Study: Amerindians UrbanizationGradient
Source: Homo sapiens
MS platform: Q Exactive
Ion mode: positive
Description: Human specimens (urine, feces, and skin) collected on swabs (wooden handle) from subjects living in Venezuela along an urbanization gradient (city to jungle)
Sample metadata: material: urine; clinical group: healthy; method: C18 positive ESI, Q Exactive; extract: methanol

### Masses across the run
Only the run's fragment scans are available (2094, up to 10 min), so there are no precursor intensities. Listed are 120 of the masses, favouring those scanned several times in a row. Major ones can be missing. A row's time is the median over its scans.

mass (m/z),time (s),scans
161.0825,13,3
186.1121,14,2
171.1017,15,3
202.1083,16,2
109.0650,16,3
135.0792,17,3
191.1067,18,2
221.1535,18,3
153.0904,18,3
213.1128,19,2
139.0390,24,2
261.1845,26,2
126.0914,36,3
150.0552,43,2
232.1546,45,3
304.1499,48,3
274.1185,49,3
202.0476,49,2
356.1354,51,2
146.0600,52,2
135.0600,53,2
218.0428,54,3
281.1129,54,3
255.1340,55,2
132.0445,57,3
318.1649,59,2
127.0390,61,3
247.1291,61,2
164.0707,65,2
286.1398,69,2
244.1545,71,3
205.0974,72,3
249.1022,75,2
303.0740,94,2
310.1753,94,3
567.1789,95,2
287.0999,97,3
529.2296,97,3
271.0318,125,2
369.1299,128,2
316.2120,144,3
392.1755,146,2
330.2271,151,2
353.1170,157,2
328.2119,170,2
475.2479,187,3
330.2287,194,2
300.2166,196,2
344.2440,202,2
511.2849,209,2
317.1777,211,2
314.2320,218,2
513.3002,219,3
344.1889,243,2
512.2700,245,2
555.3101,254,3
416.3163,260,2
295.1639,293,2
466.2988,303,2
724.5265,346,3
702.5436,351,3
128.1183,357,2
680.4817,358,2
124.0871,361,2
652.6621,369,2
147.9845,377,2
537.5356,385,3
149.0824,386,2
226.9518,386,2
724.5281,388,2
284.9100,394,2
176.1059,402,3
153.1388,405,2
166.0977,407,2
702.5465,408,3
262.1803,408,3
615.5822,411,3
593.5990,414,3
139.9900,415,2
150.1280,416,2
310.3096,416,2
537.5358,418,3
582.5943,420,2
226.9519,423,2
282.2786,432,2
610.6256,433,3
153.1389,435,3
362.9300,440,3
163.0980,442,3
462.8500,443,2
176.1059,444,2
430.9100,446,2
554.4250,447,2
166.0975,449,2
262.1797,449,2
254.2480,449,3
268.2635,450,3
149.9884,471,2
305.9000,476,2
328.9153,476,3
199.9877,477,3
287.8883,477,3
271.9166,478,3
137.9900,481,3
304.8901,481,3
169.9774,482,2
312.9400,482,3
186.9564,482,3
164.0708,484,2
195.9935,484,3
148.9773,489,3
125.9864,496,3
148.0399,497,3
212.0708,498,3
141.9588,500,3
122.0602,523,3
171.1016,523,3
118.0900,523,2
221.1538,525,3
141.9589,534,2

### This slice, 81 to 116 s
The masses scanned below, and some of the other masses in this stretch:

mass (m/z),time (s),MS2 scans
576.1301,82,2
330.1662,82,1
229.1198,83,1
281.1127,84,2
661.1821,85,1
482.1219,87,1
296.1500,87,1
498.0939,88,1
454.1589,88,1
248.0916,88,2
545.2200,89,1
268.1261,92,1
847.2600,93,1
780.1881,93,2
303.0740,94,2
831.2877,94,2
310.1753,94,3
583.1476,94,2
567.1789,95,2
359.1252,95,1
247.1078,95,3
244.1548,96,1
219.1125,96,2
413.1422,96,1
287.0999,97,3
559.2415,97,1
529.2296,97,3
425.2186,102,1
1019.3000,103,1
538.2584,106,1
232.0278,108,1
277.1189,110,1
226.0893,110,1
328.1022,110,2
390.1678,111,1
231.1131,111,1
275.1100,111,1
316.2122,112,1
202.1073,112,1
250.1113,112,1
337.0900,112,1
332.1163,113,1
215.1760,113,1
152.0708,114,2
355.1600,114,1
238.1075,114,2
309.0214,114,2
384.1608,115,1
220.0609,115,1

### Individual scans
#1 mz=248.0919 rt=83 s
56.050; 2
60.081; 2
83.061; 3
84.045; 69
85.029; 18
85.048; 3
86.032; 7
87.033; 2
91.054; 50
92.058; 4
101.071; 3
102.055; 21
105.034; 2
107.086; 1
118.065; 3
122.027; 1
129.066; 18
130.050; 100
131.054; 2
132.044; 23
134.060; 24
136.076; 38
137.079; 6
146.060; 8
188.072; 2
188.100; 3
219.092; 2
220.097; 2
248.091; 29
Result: [M+H-H2O]+ of C13H15NO5; a weak lead is N-Phenylacetylglutamic acid, O=C(O)CCC(NC(=O)Cc1ccccc1)C(=O)O or something close to it. Confidence 0.61. Class: Carboxylic acids and derivatives.
Peak assignments:
84.045 C4H6NO+
85.029 C4H5O2+
91.054 C7H7+
102.055 C4H8NO2+
130.050 C5H8NO3+
132.044 C8H6NO+
134.060 C8H8NO+
136.076 C8H10NO+
146.060 C9H8NO+
248.091 C13H14NO4+ precursor
Ranked candidates for C13H15NO5 [M+H-H2O]+:
N-Phenylacetylglutamic acid, O=C(O)CCC(NC(=O)Cc1ccccc1)C(=O)O 0.44
not listed 0.56

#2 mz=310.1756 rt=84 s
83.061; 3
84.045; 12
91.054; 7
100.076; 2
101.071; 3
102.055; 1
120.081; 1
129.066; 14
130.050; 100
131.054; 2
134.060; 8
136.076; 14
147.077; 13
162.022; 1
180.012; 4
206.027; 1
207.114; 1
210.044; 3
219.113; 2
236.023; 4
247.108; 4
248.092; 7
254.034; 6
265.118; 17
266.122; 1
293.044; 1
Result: Tentative composition C15H24N3O4+. Confidence 0.89. Class: Carboxylic acids and derivatives.
Peak assignments:
84.045 C4H6NO+
91.054 C7H7+
129.066 C5H9N2O2+
130.050 C5H8NO3+
134.060 C8H8NO+
136.076 C8H10NO+
147.077 C5H11N2O3+
265.118 C13H17N2O4+ loss of C2H7N

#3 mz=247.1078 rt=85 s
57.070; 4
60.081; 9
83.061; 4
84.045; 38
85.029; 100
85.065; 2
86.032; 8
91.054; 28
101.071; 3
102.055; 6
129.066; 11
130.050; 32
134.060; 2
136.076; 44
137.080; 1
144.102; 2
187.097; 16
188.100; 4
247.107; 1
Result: Likely Phenylacetylglutamine, NC(=O)CCC(NC(=O)Cc1ccccc1)C(=O)O (C13H16N2O4, [M+H-H2O]+). Confidence 0.88. Class: Carboxylic acids and derivatives.
Peak assignments:
60.081 C3H10N+
83.061 C4H7N2+
84.045 C4H6NO+
85.029 C4H5O2+
91.054 C7H7+ benzyl/tropylium
102.055 C4H8NO2+
129.066 C5H9N2O2+
130.050 C5H8NO3+ from *C(CCC(N)=O)C(=O)O
136.076 C8H10NO+ from *NC(=O)Cc1ccccc1
247.107 C13H15N2O3+ precursor
Ranked candidates:
Phenylacetylglutamine, NC(=O)CCC(NC(=O)Cc1ccccc1)C(=O)O as [M+H-H2O]+ 0.88
Antineoplaston A10, O=C1CCC(NC(=O)Cc2ccccc2)C(=O)N1 as [M+H]+ 0.07
not listed 0.05

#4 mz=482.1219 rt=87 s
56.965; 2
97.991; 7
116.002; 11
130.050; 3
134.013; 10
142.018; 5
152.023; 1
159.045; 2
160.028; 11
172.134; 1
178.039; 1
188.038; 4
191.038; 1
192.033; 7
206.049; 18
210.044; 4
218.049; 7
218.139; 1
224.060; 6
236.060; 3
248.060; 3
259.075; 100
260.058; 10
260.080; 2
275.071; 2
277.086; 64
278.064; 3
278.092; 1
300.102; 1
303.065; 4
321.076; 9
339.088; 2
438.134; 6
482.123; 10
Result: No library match. Candidate ion formulas, none certain: C21H25NO10P+ 0.66. Assuming C21H25NO10P+: assigned product ions: 438.134 C20H25NO8P+, 321.076 C19H13O5+, 277.086 C18H13O3+, 259.075 C18H11O2+.

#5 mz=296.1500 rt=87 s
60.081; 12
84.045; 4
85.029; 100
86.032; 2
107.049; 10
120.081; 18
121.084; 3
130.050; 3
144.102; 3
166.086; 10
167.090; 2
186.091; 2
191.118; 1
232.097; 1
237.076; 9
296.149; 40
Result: Ion C15H22NO5+, likely [M+H]+ of C15H21NO5; structure open. Confidence 0.76.
Peak assignments:
60.081 C3H10N+
84.045 C4H6NO+
85.029 C4H5O2+
107.049 C7H7O+
120.081 C8H10N+
166.086 C9H12NO2+
237.076 C12H13O5+ loss of C3H9N
296.149 C15H22NO5+ precursor
Ranked candidates for C15H21NO5 [M+H]+:
4-hydroxyphenylacetoylcarnitine, C[N+](C)(C)CC(CC(=O)[O-])OC(=O)Cc1ccc(O)cc1 0.25
C[N+](C)(C)CC(CC(=O)[O-])OC(=O)Cc1cccc(O)c1 (in silico) 0.03
not listed 0.72

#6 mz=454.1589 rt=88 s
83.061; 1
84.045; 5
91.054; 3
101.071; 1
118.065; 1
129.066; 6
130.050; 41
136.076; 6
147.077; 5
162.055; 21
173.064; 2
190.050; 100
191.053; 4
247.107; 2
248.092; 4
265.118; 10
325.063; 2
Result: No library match. Candidate ion formulas, none certain: C21H25N3NaO7+ 0.20. Small ions: 147.077 C5H11N2O3+, 136.076 C8H10NO+, 130.050 C5H8NO3+, 129.066 C5H9N2O2+.

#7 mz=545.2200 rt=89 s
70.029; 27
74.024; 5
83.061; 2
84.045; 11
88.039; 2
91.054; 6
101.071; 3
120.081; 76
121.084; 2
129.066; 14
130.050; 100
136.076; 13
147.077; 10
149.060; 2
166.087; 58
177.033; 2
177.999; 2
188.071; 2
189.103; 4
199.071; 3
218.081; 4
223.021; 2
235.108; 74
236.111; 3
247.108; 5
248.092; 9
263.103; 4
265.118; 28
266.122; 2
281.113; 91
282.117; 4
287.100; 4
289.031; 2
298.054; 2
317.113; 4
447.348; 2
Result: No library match. No formula scored well. Small ions: 147.077 C5H11N2O3+, 136.076 C8H10NO+, 130.050 C5H8NO3+, 129.066 C5H9N2O2+, 120.081 C8H10N+, 91.054 C7H7+, 84.045 C4H6NO+, 74.024 C2H4NO2+, 70.029 C3H4NO+.

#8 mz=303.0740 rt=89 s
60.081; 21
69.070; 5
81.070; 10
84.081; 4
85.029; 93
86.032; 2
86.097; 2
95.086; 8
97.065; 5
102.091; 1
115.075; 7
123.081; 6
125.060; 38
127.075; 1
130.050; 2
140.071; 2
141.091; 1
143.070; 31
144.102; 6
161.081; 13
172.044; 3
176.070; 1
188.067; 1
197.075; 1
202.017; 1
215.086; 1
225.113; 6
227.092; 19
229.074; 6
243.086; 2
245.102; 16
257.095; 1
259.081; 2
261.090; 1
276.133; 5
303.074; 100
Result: Likely Phenylacetylglutamine, NC(=O)CCC(NC(=O)Cc1ccccc1)C(=O)O (C13H16N2O4, [M+K]+). Another ion of the same compound would help confirm this. Confidence 0.75.
Peak assignments:
60.081 C3H10N+
69.070 C5H9+
81.070 C6H9+
84.081 C5H10N+
85.029 C4H5O2+
95.086 C7H11+
97.065 C6H9O+
115.075 C6H11O2+
123.081 C8H11O+
125.060 C7H9O2+
143.070 C7H11O3+
144.102 C7H14NO2+
161.081 C7H13O4+
229.074 C11H14KN2O+ loss of C2H2O3
303.074 C13H16KN2O4+ precursor

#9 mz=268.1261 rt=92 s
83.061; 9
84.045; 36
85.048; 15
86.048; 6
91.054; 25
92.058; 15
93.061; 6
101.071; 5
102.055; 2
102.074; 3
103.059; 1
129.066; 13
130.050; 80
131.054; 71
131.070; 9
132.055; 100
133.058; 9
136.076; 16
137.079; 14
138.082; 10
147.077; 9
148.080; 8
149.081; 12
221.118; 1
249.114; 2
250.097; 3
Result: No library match. No formula scored well. Small ions: 149.081 C6H13O4+, 147.077 C5H11N2O3+, 131.070 C6H11O3+, 130.050 C5H8NO3+, 129.066 C5H9N2O2+, 101.071 C4H9N2O+, 84.045 C4H6NO+, 83.061 C4H7N2+.

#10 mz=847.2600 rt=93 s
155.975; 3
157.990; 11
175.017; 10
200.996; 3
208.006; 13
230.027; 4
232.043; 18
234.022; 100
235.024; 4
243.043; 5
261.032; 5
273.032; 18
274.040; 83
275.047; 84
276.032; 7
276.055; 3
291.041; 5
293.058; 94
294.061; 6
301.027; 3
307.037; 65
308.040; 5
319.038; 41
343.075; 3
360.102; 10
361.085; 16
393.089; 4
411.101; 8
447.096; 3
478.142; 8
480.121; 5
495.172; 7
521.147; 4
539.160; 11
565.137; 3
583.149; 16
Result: [2M+Na]+ of C15H20N6O8; best candidate, uncertain: N6-Threonylcarbamoyladenosine, CC(O)C(NC(=O)Nc1ncnc2c1ncn2C1OC(CO)C(O)C1O)C(=O)O. Another ion of the same compound would help confirm this. Confidence 0.55.

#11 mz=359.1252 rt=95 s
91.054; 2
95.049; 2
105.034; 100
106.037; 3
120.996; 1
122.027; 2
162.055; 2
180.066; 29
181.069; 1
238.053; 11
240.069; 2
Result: Ion formula C18H19N2O6+; adduct and structure open. Confidence 1.00. Class: Benzene and substituted derivatives.
Peak assignments:
105.034 C7H5O+
180.066 C9H10NO3+

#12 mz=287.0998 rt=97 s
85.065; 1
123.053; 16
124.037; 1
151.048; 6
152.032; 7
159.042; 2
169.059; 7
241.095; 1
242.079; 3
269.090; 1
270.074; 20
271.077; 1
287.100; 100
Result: Elutes with scan 8, and the two masses fit one molecule, C13H16N2O4, as [M+K]+ there and [M+Na]+ here. [M+Na]+, C13H16N2O4, NC(=O)CCC(NC(=O)Cc1ccccc1)C(=O)O, Phenylacetylglutamine [level 2]. Class: Carboxylic acids and derivatives.
Peak assignments:
123.053 C4H8N2NaO+
151.048 C5H8N2NaO2+
152.032 C5H7NNaO3+
169.059 C5H10N2NaO3+
270.074 C13H13NNaO4+ loss of NH3
287.100 C13H16N2NaO4+ precursor

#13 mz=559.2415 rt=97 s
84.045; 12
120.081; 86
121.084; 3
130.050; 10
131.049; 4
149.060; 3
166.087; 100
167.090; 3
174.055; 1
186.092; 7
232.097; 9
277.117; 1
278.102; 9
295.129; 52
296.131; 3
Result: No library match. Candidate ion formulas, none certain: C30H36N2NaO7+ 0.12. Small ions: 130.050 C5H8NO3+, 120.081 C8H10N+, 84.045 C4H6NO+.

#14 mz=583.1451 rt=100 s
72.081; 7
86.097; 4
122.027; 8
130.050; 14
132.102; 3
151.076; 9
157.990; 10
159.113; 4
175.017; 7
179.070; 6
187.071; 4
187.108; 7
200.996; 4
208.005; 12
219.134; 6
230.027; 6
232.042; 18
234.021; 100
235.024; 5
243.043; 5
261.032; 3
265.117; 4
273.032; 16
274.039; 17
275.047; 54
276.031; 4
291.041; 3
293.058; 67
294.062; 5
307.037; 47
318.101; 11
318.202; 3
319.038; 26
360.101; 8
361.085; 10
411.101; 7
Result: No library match. No formula scored well. Small ions: 130.050 C5H8NO3+, 72.081 C4H10N+.

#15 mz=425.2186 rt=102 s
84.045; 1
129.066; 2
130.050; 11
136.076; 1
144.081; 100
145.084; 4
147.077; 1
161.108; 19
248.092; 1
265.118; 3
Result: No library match. Candidate ion formulas, none certain: C23H29N4O4+ 0.65. The first would be C23H28N4O4 as [M+H]+. Assuming C23H29N4O4+: assigned ions: 161.108 C10H13N2+, 144.081 C10H10N+, 130.050 C5H8NO3+.

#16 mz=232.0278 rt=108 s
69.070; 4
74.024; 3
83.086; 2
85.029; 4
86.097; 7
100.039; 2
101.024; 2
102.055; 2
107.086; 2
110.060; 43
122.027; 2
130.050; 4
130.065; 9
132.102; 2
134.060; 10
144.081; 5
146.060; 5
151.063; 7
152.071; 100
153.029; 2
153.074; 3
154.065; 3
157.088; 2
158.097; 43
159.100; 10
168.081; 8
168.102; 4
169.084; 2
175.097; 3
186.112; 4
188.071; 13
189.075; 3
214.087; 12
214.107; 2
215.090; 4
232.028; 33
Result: Ion C8H10NO5S+, likely [M+H]+ of C8H9NO5S; structure open. Confidence 0.98.
Peak assignments:
85.029 C4H5O2+
110.060 C6H8NO+
130.050 C5H8NO3+
134.060 C8H8NO+ loss of H2O4S
152.071 C8H10NO2+ loss of SO3
232.028 C8H10NO5S+ precursor
Ranked candidates for C8H9NO5S [M+H]+:
Paracetamol sulfate, CC(=O)Nc1ccc(OS(=O)(=O)O)cc1 0.28
CC(=O)c1cc(N)ccc1OS(=O)(=O)O (in silico) 0.05
not listed 0.67

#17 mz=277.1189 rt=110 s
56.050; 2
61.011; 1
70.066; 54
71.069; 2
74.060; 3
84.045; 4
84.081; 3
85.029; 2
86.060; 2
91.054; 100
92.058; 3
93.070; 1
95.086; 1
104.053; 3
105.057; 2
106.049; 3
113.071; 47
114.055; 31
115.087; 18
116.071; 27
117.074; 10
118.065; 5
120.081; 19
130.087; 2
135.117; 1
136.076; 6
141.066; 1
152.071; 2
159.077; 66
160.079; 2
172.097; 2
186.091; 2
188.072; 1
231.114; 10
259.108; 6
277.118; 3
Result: Ion formula C14H17N2O4+; adduct and structure open. Confidence 0.95. Class: Carboxylic acids and derivatives.
Peak assignments:
70.066 C4H8N+
84.045 C4H6NO+
91.054 C7H7+
113.071 C5H9N2O+
114.055 C5H8NO2+
115.087 C5H11N2O+
116.071 C5H10NO2+
118.065 C8H8N+
120.081 C8H10N+
136.076 C8H10NO+
159.077 C6H11N2O3+
231.114 C13H15N2O2+ loss of CH2O2
259.108 C14H15N2O3+ loss of H2O
277.118 C14H17N2O4+ precursor

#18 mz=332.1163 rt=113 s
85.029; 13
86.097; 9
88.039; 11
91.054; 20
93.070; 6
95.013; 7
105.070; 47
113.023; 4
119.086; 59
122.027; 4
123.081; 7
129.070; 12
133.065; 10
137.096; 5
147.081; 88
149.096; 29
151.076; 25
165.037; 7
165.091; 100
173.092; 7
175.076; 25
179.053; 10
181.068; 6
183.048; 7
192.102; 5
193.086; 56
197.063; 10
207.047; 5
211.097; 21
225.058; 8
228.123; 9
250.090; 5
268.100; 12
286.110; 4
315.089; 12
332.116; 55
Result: Ion C14H22NO6S+, likely [M+H]+ of C14H21NO6S; structure open. Confidence 0.83. Class: Carboxylic acids and derivatives.
Peak assignments:
85.029 C4H5O2+
86.097 C5H12N+
88.039 C3H6NO2+
91.054 C7H7+
93.070 C7H9+
95.013 C5H3O2+
105.070 C8H9+
113.023 C5H5O3+
119.086 C9H11+
122.027 C3H8NO2S+
123.081 C8H11O+
129.070 C10H9+
133.065 C9H9O+
137.096 C9H13O+
147.081 C10H11O+
149.096 C10H13O+
151.076 C9H11O2+
165.037 C9H9OS+
165.091 C10H13O2+
175.076 C11H11O2+
179.053 C10H11OS+
181.068 C10H13OS+
183.048 C9H11O2S+
192.102 C11H14NO2+
193.086 C11H13O3+
197.063 C10H13O2S+
207.047 C11H11O2S+
211.097 C11H15O4+
225.058 C11H13O3S+
228.123 C11H18NO4+
250.090 C13H16NO2S+
268.100 C13H18NO3S+ loss of CH2O2 + H2O
286.110 C13H20NO4S+ loss of CH2O2
315.089 C14H19O6S+ loss of NH3
332.116 C14H22NO6S+ precursor

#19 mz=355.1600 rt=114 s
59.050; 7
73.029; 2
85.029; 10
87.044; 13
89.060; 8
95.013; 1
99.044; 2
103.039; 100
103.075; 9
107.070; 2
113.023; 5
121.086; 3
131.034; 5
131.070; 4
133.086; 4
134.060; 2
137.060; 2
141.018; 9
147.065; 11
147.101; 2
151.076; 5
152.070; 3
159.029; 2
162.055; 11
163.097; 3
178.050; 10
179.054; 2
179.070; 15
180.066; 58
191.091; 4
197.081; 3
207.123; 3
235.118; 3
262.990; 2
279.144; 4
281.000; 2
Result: Tentative composition C14H27O10+. Confidence 0.59.
Peak assignments:
59.050 C3H7O+
85.029 C4H5O2+
87.044 C4H7O2+
89.060 C4H9O2+
103.039 C4H7O3+
103.075 C5H11O2+
113.023 C5H5O3+
131.034 C5H7O4+
131.070 C6H11O3+
133.086 C6H13O3+
141.018 C6H5O4+
147.065 C6H11O4+
151.076 C9H11O2+
179.070 C10H11O3+
191.091 C8H15O5+
Ranked candidates for C14H26O10 [M+H]+:
O=C(O)OCCCOCCOCCOCCOCCCOC(=O)O 0.14
COCCOC(=O)OCCOC(C)COCCOC(=O)OCCO 0.06
COCCOCCOC(=O)C(O)C(O)C(=O)OCCOCCOC 0.05
not listed 0.75

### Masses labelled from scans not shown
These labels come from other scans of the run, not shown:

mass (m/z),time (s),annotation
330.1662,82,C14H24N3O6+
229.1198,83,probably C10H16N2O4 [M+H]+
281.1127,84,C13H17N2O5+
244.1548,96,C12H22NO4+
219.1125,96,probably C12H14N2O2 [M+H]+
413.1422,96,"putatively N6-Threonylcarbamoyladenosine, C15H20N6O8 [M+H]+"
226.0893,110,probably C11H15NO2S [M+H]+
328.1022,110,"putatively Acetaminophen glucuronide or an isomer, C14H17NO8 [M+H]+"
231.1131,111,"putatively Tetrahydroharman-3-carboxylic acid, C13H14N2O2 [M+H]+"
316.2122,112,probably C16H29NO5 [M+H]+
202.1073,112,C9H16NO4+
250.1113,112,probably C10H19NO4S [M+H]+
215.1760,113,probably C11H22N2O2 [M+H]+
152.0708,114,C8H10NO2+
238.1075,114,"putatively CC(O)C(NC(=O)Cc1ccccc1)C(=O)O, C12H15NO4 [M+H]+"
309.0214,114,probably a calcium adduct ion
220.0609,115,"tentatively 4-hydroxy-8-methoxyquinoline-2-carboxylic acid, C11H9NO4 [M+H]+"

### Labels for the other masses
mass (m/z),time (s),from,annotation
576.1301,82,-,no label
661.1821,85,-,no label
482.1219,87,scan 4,no label
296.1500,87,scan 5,probably C15H21NO5 [M+H]+
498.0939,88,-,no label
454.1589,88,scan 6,no label
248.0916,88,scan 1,"tentatively N-Phenylacetylglutamic acid or an isomer, C13H15NO5 [M+H-H2O]+"
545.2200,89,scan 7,no label
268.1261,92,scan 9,no label
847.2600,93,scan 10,"tentatively N6-Threonylcarbamoyladenosine, C15H20N6O8 [2M+Na]+"
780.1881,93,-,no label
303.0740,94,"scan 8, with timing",probably [M+K]+ of the molecule that gives 287.0999 (putatively Phenylacetylglutamine)
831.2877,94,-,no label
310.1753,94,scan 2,tentatively C15H24N3O4+
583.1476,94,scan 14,no label
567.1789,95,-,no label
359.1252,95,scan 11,C18H19N2O6+
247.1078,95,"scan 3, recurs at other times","likely Phenylacetylglutamine, C13H16N2O4 [M+H-H2O]+ (perhaps background, or a peak's tail)"
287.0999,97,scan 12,"putatively Phenylacetylglutamine, C13H16N2O4 [M+Na]+"
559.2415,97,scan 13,no label
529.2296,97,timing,probably [2M+H]+ of the molecule that gives 287.0999 (putatively Phenylacetylglutamine)
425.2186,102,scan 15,no label
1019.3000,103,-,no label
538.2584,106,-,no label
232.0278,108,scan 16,probably C8H9NO5S [M+H]+
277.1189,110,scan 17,C14H17N2O4+
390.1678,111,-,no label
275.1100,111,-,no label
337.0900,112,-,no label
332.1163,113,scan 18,probably C14H21NO6S [M+H]+
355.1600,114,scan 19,tentatively C14H27O10+
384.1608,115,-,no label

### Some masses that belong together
- At 97 s, 3 masses probably come from one molecule, putatively Phenylacetylglutamine (C13H16N2O4): 287.0999 [M+Na]+, 303.0740 [M+K]+ and 529.2296 [2M+H]+.